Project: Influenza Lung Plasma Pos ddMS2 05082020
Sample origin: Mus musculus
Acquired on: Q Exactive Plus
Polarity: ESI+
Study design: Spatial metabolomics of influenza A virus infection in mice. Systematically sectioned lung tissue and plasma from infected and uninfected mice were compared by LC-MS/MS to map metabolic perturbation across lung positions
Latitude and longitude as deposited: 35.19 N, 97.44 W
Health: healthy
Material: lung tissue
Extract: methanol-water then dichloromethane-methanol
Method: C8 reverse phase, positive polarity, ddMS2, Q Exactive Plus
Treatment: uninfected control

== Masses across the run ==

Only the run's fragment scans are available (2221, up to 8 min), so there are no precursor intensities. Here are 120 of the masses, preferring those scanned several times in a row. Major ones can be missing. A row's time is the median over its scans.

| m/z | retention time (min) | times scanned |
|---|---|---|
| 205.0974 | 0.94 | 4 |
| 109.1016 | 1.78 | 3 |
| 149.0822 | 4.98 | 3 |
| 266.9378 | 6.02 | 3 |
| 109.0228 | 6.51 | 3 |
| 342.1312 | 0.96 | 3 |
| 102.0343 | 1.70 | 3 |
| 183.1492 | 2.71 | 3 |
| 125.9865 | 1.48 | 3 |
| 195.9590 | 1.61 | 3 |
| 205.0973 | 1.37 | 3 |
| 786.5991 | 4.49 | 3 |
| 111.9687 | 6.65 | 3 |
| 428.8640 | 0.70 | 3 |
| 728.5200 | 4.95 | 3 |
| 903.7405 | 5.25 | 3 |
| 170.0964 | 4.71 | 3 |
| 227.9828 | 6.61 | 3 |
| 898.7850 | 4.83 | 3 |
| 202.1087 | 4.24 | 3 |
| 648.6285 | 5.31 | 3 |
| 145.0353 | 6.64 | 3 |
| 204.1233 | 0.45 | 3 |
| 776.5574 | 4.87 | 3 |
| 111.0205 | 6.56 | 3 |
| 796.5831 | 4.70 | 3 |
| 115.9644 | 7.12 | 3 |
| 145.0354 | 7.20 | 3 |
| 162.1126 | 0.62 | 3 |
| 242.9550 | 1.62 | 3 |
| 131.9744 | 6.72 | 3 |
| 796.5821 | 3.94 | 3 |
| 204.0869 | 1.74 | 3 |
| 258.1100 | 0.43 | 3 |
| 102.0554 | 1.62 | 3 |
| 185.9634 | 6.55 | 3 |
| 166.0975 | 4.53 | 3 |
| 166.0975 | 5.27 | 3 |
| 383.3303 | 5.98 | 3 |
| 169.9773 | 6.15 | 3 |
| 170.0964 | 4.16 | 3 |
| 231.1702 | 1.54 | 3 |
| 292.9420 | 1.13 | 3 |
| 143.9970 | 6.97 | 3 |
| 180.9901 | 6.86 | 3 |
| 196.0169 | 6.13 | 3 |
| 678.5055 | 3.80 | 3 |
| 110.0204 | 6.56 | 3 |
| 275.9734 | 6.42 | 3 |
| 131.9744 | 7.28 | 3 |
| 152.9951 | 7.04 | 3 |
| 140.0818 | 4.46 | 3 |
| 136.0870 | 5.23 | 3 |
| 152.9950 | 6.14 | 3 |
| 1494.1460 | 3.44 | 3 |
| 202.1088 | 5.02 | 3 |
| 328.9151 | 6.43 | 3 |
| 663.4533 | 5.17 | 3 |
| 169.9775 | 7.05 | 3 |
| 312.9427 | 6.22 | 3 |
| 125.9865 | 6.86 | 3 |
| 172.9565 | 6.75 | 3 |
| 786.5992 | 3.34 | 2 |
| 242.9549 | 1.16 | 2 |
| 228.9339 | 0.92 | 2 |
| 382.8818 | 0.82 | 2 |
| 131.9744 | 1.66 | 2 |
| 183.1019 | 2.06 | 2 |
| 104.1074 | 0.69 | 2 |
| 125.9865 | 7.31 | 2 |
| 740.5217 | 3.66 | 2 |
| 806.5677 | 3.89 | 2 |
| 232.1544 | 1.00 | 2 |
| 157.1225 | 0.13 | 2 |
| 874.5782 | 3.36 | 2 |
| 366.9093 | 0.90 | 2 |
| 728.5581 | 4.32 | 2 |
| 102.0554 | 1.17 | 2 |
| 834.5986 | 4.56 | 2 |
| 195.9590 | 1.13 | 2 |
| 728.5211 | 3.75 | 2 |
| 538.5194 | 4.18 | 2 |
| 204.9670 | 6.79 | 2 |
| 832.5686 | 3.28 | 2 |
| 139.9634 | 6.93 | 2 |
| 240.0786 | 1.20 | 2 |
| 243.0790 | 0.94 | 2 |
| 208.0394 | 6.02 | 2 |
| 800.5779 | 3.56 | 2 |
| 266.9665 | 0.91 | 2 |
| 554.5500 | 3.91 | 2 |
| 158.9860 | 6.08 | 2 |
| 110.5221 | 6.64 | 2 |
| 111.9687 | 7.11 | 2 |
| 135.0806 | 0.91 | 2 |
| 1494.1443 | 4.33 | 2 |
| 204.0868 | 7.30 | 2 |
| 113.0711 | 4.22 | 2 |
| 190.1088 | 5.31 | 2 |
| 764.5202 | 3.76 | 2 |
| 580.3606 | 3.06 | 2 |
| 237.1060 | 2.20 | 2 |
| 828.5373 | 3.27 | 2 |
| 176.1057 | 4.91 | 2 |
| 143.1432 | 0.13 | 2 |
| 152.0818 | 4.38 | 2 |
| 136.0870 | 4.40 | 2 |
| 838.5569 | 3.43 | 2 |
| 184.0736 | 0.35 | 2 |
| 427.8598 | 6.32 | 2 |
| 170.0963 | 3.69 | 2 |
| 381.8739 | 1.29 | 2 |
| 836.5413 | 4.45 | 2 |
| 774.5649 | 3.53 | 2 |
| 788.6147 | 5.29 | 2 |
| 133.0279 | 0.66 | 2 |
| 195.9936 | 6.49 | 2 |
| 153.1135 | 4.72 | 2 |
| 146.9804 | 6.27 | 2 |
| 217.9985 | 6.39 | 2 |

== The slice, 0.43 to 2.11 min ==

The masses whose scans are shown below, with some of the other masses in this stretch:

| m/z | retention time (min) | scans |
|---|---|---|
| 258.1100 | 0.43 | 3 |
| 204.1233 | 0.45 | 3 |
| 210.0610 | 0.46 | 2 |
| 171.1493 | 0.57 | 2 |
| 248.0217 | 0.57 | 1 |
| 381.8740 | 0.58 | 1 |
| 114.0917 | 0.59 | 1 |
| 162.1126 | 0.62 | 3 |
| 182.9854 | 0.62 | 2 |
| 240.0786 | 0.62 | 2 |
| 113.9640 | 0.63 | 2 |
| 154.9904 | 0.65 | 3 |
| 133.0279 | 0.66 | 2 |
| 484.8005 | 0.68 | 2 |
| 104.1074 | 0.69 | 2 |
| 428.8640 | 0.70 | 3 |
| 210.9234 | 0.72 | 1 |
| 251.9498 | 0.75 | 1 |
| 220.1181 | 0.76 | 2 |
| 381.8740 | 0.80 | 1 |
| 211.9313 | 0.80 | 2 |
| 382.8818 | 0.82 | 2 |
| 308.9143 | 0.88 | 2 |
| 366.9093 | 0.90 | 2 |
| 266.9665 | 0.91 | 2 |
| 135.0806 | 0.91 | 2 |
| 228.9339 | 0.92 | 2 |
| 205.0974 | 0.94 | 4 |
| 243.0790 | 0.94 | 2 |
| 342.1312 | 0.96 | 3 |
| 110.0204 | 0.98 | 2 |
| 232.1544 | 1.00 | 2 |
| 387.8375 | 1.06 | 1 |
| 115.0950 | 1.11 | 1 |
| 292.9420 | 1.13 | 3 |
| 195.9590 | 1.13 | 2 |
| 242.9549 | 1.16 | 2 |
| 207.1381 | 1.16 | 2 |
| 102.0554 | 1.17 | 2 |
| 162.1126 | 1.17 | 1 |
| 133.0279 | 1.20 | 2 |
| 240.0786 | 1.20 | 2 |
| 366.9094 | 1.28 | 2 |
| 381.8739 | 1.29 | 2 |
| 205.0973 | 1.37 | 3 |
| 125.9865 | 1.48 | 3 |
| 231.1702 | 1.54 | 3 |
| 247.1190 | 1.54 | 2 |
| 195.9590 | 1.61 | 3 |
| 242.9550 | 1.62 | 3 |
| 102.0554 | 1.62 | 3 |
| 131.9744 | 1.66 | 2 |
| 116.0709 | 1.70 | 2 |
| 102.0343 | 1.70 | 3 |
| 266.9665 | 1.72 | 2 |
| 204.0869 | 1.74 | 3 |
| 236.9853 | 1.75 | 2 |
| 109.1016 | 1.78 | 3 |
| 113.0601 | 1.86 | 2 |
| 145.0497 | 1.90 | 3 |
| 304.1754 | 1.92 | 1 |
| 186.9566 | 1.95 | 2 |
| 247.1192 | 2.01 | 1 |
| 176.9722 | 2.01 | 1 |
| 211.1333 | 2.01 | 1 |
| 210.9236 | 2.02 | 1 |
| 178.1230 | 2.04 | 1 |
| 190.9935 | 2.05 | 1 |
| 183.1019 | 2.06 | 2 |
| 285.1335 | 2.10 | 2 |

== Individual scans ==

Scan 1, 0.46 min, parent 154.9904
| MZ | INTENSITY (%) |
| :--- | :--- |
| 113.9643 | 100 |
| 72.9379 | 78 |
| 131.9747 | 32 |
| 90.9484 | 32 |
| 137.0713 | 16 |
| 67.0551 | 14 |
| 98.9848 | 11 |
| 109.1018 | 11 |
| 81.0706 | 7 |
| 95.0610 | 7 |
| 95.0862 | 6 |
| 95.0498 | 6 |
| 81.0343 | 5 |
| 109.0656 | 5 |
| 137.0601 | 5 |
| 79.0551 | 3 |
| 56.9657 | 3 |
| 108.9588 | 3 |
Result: Probably not a sample metabolite as such: iron adduct ion, FeC4H7N2O+.

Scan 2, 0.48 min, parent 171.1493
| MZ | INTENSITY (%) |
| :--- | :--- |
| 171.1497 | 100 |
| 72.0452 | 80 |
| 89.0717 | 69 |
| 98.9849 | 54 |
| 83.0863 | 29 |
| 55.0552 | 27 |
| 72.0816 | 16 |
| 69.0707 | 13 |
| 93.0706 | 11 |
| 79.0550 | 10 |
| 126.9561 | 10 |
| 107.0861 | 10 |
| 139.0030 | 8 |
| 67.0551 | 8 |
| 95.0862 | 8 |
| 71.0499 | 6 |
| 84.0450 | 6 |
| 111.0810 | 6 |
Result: Likely formula C9H18N2O ([M+H]+, ion C9H19N2O+).
Peak assignments:
  m/z 171.1497 C9H19N2O+ (precursor)
  m/z 111.0810 C7H11O+ (C2H8N2 lost)
  m/z 107.0861 C8H11+
  m/z 95.0862 C7H11+ (C2H8N2O lost)
  m/z 93.0706 C7H9+
  m/z 89.0717 C3H9N2O+ (C6H10 lost)
  m/z 84.0450 C4H6NO+ (C5H13N lost)
  m/z 83.0863 C6H11+ (C3H8N2O lost)
  m/z 79.0550 C6H7+
  m/z 72.0816 C4H10N+ (C5H9NO lost)
  m/z 72.0452 C3H6NO+ (C6H13N lost)
  m/z 71.0499 C4H7O+ (C5H12N2 lost)
  m/z 69.0707 C5H9+ (C4H10N2O lost)
  m/z 67.0551 C5H7+ (C4H12N2O lost)
  m/z 55.0552 C4H7+ (C5H12N2O lost)
Chance of each structure for C9H18N2O [M+H]+:
  3-Cyclohexyl-1,1-dimethylurea, CN(C)C(=O)NC1CCCCC1 (16%)
  3-butyl-2,3,6,7-tetrahydro-1,4-oxazepin-5-amine, CCCCC1COCCC(N)=N1 (3%)
  something else (81%)

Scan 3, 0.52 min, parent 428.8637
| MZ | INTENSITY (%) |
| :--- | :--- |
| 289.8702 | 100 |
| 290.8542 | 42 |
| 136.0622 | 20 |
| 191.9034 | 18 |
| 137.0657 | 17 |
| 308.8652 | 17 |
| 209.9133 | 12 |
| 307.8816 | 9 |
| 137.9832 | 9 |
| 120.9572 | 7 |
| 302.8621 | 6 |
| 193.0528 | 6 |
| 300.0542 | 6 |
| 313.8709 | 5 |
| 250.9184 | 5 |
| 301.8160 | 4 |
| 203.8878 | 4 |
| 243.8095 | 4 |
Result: Reads as inorganic or metal-containing ion.

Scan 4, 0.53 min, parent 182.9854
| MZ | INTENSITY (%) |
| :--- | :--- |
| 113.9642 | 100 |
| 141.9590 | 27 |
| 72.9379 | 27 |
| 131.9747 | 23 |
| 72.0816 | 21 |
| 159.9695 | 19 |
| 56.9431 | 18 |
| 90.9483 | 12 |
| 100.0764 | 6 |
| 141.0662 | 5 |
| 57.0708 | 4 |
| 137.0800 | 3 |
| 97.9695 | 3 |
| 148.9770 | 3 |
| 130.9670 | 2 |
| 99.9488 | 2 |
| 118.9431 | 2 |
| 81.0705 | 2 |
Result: Reads as inorganic or metal-containing ion.

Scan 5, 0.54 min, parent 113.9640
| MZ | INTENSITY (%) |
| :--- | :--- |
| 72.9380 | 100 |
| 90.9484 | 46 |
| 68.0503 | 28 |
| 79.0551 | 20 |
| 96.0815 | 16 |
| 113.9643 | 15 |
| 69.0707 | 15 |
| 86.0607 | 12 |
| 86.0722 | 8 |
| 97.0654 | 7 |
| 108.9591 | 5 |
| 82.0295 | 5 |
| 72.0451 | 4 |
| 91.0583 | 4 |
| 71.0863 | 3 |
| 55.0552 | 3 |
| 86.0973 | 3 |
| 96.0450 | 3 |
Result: Probably not a sample metabolite as such: iron adduct ion, FeC2H4NO+.

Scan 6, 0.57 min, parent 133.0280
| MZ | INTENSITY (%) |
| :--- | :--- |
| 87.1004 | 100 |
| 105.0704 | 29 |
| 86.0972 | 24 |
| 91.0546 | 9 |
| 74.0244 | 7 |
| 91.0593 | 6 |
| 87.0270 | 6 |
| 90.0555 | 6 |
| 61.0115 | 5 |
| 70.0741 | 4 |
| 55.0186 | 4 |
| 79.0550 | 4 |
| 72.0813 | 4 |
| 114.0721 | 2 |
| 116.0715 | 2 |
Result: Formula: undetermined. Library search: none.

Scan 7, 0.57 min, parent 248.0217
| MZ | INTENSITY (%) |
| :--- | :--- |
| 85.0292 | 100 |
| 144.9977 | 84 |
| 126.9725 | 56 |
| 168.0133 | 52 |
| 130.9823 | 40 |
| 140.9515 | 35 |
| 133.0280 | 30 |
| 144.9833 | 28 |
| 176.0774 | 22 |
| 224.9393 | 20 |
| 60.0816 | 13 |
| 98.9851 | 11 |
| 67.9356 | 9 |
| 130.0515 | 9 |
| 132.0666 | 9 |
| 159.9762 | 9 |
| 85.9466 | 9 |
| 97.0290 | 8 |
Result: Low-mass fragments fit 97.0290 C5H5O2+, 85.0292 C4H5O2+. Formula: undetermined. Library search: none.

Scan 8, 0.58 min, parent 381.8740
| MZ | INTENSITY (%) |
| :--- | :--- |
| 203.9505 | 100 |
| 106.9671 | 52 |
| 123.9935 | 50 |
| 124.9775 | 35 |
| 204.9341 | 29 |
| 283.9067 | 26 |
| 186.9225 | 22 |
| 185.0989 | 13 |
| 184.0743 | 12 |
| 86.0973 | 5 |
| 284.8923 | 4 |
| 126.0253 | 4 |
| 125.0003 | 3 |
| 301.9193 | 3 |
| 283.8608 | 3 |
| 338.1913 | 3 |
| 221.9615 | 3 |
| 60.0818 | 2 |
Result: Reads as inorganic or metal-containing ion.

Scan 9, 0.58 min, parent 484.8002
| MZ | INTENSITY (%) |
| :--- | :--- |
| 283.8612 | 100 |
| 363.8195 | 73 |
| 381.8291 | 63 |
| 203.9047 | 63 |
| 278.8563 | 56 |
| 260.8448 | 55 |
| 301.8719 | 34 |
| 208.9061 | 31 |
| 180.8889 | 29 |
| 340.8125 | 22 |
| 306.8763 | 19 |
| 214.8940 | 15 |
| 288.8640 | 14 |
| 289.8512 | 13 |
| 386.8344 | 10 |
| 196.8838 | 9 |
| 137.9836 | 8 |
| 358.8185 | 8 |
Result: Reads as inorganic or metal-containing ion.

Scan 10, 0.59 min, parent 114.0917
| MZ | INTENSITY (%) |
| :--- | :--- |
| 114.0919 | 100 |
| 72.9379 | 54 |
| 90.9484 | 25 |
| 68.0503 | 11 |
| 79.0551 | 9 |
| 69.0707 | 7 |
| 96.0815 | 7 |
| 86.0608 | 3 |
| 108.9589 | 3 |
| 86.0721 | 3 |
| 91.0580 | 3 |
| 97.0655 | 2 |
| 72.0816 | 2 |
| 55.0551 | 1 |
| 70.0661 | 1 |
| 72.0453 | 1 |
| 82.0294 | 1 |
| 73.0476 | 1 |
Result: Likely formula C6H11NO ([M+H]+, ion C6H12NO+).

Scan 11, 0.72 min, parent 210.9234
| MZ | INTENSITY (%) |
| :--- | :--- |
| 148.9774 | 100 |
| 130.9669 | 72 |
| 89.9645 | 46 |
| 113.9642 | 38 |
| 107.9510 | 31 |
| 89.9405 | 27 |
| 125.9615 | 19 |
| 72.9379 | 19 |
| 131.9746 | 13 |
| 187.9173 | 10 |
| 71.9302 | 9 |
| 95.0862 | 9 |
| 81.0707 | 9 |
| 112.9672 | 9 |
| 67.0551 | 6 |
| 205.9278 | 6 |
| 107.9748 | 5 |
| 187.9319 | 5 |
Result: Reads as inorganic or metal-containing ion.

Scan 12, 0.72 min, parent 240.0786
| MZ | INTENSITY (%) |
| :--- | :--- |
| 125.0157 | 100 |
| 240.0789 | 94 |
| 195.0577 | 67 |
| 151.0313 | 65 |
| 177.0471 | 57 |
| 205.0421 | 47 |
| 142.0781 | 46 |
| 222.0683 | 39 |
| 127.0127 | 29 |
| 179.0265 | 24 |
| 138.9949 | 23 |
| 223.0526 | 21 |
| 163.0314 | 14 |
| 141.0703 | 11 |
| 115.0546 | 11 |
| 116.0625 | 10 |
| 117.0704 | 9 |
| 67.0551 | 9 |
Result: Likely Hydroxynorketamine, NC1(c2ccccc2Cl)CCCC(O)C1=O (C12H14ClNO2, [M+H]+).
Peak assignments:
  m/z 240.0789 C12H15ClNO2+ (precursor)
  m/z 223.0526 C12H12ClO2+ (NH3 lost)
  m/z 222.0683 C12H13ClNO+ (H2O lost)
  m/z 205.0421 C12H10ClO+ (H2O + NH3 lost)
  m/z 195.0577 C11H12ClO+ (CH3NO lost)
  m/z 179.0265 C10H8ClO+ (C2H7NO lost)
  m/z 177.0471 C11H10Cl+ (CH5NO2 lost)
  m/z 163.0314 C10H8Cl+ (C2H7NO2 lost)
  m/z 151.0313 C9H8Cl+ (C3H7NO2 lost)
  m/z 142.0781 C11H10+•
  m/z 141.0703 C11H9+
  m/z 138.9949 C7H4ClO+ (C5H11NO lost)
  m/z 125.0157 C7H6Cl+ chlorobenzyl
  m/z 117.0704 C9H9+ (C3H6ClNO2 lost)
  m/z 115.0546 C9H7+ (C3H8ClNO2 lost)
  m/z 67.0551 C5H7+ (C7H8ClNO2 lost)
Chance of each structure for C12H14ClNO2 [M+H]+:
  Hydroxynorketamine, NC1(c2ccccc2Cl)CCCC(O)C1=O (72%)
  2-amino-2-(2-chlorophenyl)-5-hydroxycyclohexan-1-one, NC1(c2ccccc2Cl)CCC(O)CC1=O (5%)
  something else (23%)

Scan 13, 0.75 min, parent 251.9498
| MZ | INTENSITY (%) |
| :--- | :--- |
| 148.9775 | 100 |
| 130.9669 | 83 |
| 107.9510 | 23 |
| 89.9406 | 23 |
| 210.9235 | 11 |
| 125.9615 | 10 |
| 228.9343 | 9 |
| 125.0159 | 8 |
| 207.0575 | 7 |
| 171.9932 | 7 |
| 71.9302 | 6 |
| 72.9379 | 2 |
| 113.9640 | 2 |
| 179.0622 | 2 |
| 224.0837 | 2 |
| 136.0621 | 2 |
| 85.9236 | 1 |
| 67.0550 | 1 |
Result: Reads as inorganic or metal-containing ion.

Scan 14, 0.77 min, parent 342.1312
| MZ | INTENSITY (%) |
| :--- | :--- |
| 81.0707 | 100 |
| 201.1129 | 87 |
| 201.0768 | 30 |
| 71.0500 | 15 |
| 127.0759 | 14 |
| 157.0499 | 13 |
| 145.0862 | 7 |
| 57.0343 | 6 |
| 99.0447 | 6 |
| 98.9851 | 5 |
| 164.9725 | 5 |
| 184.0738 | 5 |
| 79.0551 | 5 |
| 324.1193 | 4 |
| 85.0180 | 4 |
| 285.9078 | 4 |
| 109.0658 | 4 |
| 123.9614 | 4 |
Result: Best ion formula, uncertain: C12H25NO8P+.
Peak assignments:
  m/z 201.1129 C10H17O4+ (C2H8NO4P lost)
  m/z 201.0768 C9H13O5+
  m/z 184.0738 C5H15NO4P+ (C7H10O4 lost)
  m/z 157.0499 C7H9O4+
  m/z 145.0862 C7H13O3+ (C5H12NO5P lost)
  m/z 127.0759 C7H11O2+
  m/z 99.0447 C5H7O2+
  m/z 98.9851 H4O4P+
  m/z 81.0707 C6H9+
  m/z 79.0551 C6H7+
  m/z 71.0500 C4H7O+
  m/z 57.0343 C3H5O+

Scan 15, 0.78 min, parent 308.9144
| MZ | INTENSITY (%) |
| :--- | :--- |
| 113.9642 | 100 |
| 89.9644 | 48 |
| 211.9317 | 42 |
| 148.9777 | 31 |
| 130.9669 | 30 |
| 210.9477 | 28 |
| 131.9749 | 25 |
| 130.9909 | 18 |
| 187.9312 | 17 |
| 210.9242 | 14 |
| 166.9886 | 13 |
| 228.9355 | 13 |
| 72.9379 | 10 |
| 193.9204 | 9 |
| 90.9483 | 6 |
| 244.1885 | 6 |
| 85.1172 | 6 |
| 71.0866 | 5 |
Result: Reads as inorganic or metal-containing ion.

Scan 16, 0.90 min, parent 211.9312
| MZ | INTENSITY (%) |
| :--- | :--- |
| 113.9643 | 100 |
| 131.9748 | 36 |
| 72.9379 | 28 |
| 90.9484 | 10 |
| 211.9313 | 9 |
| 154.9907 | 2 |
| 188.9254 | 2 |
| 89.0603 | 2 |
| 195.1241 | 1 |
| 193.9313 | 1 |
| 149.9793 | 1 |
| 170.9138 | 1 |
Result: Reads as inorganic or metal-containing ion.

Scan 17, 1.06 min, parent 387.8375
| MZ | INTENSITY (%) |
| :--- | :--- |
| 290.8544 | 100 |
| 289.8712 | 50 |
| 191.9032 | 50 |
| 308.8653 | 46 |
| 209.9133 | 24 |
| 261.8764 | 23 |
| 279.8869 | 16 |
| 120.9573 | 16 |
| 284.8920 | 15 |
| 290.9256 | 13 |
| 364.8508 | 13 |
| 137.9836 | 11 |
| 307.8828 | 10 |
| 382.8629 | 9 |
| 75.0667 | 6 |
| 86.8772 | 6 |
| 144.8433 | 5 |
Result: Reads as inorganic or metal-containing ion.

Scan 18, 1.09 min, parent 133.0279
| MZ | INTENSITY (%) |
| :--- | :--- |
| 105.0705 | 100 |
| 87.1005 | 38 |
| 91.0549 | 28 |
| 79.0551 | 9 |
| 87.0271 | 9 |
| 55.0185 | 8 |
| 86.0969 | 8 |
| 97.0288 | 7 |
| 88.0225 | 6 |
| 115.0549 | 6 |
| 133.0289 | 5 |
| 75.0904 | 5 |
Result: Low-mass fragments fit 97.0288 C5H5O2+, 55.0185 C3H3O+. Formula: undetermined. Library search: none.

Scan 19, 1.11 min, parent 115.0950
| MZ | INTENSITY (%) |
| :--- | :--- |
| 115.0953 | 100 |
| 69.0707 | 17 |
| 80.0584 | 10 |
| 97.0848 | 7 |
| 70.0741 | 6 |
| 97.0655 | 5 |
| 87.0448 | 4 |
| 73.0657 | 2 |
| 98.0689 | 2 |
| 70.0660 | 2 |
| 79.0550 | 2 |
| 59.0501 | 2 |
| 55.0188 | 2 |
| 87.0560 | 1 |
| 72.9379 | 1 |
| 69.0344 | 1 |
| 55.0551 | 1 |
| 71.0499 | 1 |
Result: Tentatively Caprolactam, OC1=NCCCCC1 (C6H11NO, [M+H]+). What was isolated is the M+1 isotope of that ion.

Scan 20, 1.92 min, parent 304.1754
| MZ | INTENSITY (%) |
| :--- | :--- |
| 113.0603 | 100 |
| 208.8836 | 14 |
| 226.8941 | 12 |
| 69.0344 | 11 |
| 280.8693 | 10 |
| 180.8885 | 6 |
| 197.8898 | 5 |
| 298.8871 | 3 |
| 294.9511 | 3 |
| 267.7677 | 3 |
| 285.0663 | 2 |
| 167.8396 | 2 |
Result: Likely C=C(C)C(=O)OCCOCCOCCOC(=O)C(=C)C (C14H22O6, [M+NH4]+).
Peak assignments:
  m/z 113.0603 C6H9O2+ from *CCOC(=O)C(=C)C
  m/z 69.0344 C4H5O+ from *C(=O)C(=C)C
Chance of each structure for C14H22O6 [M+NH4]+:
  C=C(C)C(=O)OCCOCCOCCOC(=O)C(=C)C (74%)
  something else (26%)

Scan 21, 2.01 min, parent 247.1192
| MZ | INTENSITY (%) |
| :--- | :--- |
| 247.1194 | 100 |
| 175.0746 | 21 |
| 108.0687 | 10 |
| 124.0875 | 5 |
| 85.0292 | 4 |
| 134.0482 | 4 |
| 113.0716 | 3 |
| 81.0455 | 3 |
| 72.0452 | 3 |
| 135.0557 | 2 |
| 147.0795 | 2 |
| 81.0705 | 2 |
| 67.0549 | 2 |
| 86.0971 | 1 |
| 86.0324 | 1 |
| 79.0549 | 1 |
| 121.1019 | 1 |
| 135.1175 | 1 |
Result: Best ion formula, uncertain: C12H15N4O2+. A better scan would help confirm this.
Peak assignments:
  m/z 247.1194 C12H15N4O2+ (precursor)
  m/z 175.0746 C9H9N3O+•
  m/z 135.1175 C10H15+ (C2N4O2 lost)
  m/z 135.0557 C7H7N2O+ (C5H8N2O lost)
  m/z 134.0482 C7H6N2O+•
  m/z 124.0875 C6H10N3+ (C6H5NO2 lost)
  m/z 121.1019 C9H13+ (C3H2N4O2 lost)
  m/z 113.0716 C5H9N2O+ (C7H6N2O lost)
  m/z 108.0687 C6H8N2+•
  m/z 85.0292 C4H5O2+ (C8H10N4 lost)
  m/z 81.0705 C6H9+ (C6H6N4O2 lost)
  m/z 81.0455 C4H5N2+ (C8H10N2O2 lost)
  m/z 79.0549 C6H7+ (C6H8N4O2 lost)
  m/z 72.0452 C3H6NO+ (C9H9N3O lost)
  m/z 67.0549 C5H7+ (C7H8N4O2 lost)
Chance of each structure for C12H14N4O2 [M+H]+:
  4-N-(2,6-dimethoxypyrimidin-4-yl)benzene-1,4-diamine, COc1cc(Nc2ccc(N)cc2)nc(OC)n1 (39%)
  something else (61%)

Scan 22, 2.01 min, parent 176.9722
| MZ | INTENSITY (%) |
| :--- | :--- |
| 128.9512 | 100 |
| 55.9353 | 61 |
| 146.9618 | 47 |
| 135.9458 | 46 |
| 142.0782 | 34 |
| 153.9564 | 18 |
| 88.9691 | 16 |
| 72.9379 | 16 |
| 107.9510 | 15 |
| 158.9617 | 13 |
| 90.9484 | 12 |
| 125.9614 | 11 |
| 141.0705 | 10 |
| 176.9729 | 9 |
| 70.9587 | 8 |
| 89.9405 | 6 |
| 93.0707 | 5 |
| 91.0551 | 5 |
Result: Reads as inorganic or metal-containing ion.

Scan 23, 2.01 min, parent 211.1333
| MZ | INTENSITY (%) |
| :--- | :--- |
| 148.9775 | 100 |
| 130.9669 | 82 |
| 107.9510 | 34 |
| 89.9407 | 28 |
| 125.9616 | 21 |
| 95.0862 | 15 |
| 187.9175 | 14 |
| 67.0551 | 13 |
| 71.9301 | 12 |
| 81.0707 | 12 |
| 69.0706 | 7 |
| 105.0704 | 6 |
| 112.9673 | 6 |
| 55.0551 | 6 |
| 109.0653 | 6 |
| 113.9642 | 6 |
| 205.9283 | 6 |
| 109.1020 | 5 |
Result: Best ion formula, uncertain: C12H19O3+. This spectrum alone may not be enough to confirm it. Some main peaks are unassigned, so the spectrum may be mixed.

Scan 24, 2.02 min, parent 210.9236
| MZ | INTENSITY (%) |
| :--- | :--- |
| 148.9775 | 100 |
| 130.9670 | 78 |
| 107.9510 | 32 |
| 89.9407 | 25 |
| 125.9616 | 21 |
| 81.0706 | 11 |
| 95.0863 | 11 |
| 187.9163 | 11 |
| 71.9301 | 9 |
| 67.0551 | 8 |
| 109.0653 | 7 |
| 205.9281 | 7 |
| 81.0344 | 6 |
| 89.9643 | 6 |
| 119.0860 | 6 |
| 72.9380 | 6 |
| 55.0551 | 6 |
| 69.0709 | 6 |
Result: Reads as inorganic or metal-containing ion.

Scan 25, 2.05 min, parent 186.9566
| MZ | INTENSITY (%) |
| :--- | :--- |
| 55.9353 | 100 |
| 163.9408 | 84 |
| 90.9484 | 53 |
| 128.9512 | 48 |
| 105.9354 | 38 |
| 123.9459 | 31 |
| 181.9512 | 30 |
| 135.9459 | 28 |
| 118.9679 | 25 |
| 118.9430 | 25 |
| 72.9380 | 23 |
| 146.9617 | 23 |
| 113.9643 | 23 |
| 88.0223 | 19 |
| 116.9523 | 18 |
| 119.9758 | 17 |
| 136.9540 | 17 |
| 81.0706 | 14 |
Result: Reads as inorganic or metal-containing ion.

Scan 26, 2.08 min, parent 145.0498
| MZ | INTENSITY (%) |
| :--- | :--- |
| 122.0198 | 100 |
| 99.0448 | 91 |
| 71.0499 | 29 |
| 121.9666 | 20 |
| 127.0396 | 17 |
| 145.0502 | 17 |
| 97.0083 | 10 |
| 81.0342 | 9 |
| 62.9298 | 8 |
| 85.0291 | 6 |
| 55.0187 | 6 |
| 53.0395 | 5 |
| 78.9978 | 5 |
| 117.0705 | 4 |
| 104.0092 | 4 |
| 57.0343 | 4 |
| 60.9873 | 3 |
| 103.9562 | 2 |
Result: Ion formula C6H9O4+; adduct and structure open.
Peak assignments:
  m/z 145.0502 C6H9O4+ (precursor)
  m/z 127.0396 C6H7O3+ (H2O lost)
  m/z 99.0448 C5H7O2+ (CH2O2 lost)
  m/z 85.0291 C4H5O2+ (C2H4O2 lost)
  m/z 81.0342 C5H5O+ (CH2O2 + H2O lost)
  m/z 71.0499 C4H7O+ (C2H2O3 lost)
  m/z 55.0187 C3H3O+ (C3H6O3 lost)
  m/z 53.0395 C4H5+ (C2H4O4 lost)

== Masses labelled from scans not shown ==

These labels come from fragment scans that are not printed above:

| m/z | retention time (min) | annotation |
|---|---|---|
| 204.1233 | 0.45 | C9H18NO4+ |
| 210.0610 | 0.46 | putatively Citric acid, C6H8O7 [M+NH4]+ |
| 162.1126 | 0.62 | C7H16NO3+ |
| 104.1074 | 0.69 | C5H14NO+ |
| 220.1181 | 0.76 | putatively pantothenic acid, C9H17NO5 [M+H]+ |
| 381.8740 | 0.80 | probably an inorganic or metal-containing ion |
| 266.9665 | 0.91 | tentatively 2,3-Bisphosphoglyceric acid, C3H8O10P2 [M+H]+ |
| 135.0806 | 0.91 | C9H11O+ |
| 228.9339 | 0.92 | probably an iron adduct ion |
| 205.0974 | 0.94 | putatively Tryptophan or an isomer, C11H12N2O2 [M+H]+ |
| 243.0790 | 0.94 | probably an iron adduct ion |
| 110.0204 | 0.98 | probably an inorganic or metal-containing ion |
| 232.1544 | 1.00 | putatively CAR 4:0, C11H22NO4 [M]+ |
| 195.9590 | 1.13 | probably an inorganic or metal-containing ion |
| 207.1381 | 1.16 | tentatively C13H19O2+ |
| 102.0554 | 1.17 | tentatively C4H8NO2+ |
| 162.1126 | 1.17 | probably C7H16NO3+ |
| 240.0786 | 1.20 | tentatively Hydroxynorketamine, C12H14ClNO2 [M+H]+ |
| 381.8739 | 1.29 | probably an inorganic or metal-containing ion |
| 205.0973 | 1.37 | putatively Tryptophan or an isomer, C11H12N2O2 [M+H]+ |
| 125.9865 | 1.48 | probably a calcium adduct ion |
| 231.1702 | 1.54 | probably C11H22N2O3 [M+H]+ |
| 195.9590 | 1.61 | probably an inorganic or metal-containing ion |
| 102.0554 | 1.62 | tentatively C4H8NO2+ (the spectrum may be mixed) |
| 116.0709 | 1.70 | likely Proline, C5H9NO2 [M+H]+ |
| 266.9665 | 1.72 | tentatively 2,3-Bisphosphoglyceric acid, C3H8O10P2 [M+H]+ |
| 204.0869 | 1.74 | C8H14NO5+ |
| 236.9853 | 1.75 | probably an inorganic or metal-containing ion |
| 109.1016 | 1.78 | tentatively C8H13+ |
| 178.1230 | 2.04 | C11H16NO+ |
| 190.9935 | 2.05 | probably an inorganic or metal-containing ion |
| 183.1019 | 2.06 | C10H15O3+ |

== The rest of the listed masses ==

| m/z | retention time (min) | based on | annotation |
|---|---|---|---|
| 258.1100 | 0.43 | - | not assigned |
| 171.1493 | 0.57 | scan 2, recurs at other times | probably C9H18N2O [M+H]+ (perhaps background, or a peak's tail) |
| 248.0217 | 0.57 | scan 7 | not assigned |
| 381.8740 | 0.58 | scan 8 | probably an inorganic or metal-containing ion |
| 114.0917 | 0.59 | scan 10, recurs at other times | probably C6H11NO [M+H]+ (perhaps background, or a peak's tail) |
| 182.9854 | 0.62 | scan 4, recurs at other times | probably an inorganic or metal-containing ion (perhaps background, or a peak's tail) |
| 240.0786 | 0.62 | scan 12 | likely Hydroxynorketamine, C12H14ClNO2 [M+H]+ |
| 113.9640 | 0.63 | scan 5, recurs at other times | probably an iron adduct ion (perhaps background, or a peak's tail) |
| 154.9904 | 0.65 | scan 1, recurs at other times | probably an iron adduct ion (perhaps background, or a peak's tail) |
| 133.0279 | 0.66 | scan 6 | not assigned |
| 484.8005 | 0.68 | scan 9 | probably an inorganic or metal-containing ion |
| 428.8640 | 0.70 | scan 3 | probably an inorganic or metal-containing ion |
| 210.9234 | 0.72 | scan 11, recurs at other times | probably an inorganic or metal-containing ion (perhaps background, or a peak's tail) |
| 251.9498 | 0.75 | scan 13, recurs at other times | probably an inorganic or metal-containing ion (perhaps background, or a peak's tail) |
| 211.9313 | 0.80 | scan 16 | probably an inorganic or metal-containing ion |
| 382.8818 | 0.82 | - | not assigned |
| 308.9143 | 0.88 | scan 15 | probably an inorganic or metal-containing ion |
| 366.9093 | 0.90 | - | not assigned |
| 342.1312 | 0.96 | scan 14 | tentatively C12H25NO8P+ |
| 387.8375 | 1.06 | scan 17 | probably an inorganic or metal-containing ion |
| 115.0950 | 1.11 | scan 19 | perhaps an isotope peak of C6H12NO+ |
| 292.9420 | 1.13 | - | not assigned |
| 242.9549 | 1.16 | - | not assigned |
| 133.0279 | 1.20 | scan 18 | not assigned |
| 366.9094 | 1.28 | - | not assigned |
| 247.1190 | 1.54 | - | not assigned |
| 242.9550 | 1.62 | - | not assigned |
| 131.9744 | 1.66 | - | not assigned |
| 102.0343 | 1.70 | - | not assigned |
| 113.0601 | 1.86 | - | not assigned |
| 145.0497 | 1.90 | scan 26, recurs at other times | C6H9O4+ (perhaps background, or a peak's tail) |
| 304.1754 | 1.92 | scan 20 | likely C=C(C)C(=O)OCCOCCOCCOC(=O)C(=C)C, C14H22O6 [M+NH4]+, usually a lab contaminant |
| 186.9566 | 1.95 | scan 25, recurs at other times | probably an inorganic or metal-containing ion (perhaps background, or a peak's tail) |
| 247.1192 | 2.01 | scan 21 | tentatively C12H15N4O2+ |
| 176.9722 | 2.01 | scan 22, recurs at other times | probably an inorganic or metal-containing ion (perhaps background, or a peak's tail) |
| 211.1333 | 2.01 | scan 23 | tentatively C12H19O3+ (the spectrum may be mixed) |
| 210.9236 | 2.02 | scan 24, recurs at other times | probably an inorganic or metal-containing ion (perhaps background, or a peak's tail) |
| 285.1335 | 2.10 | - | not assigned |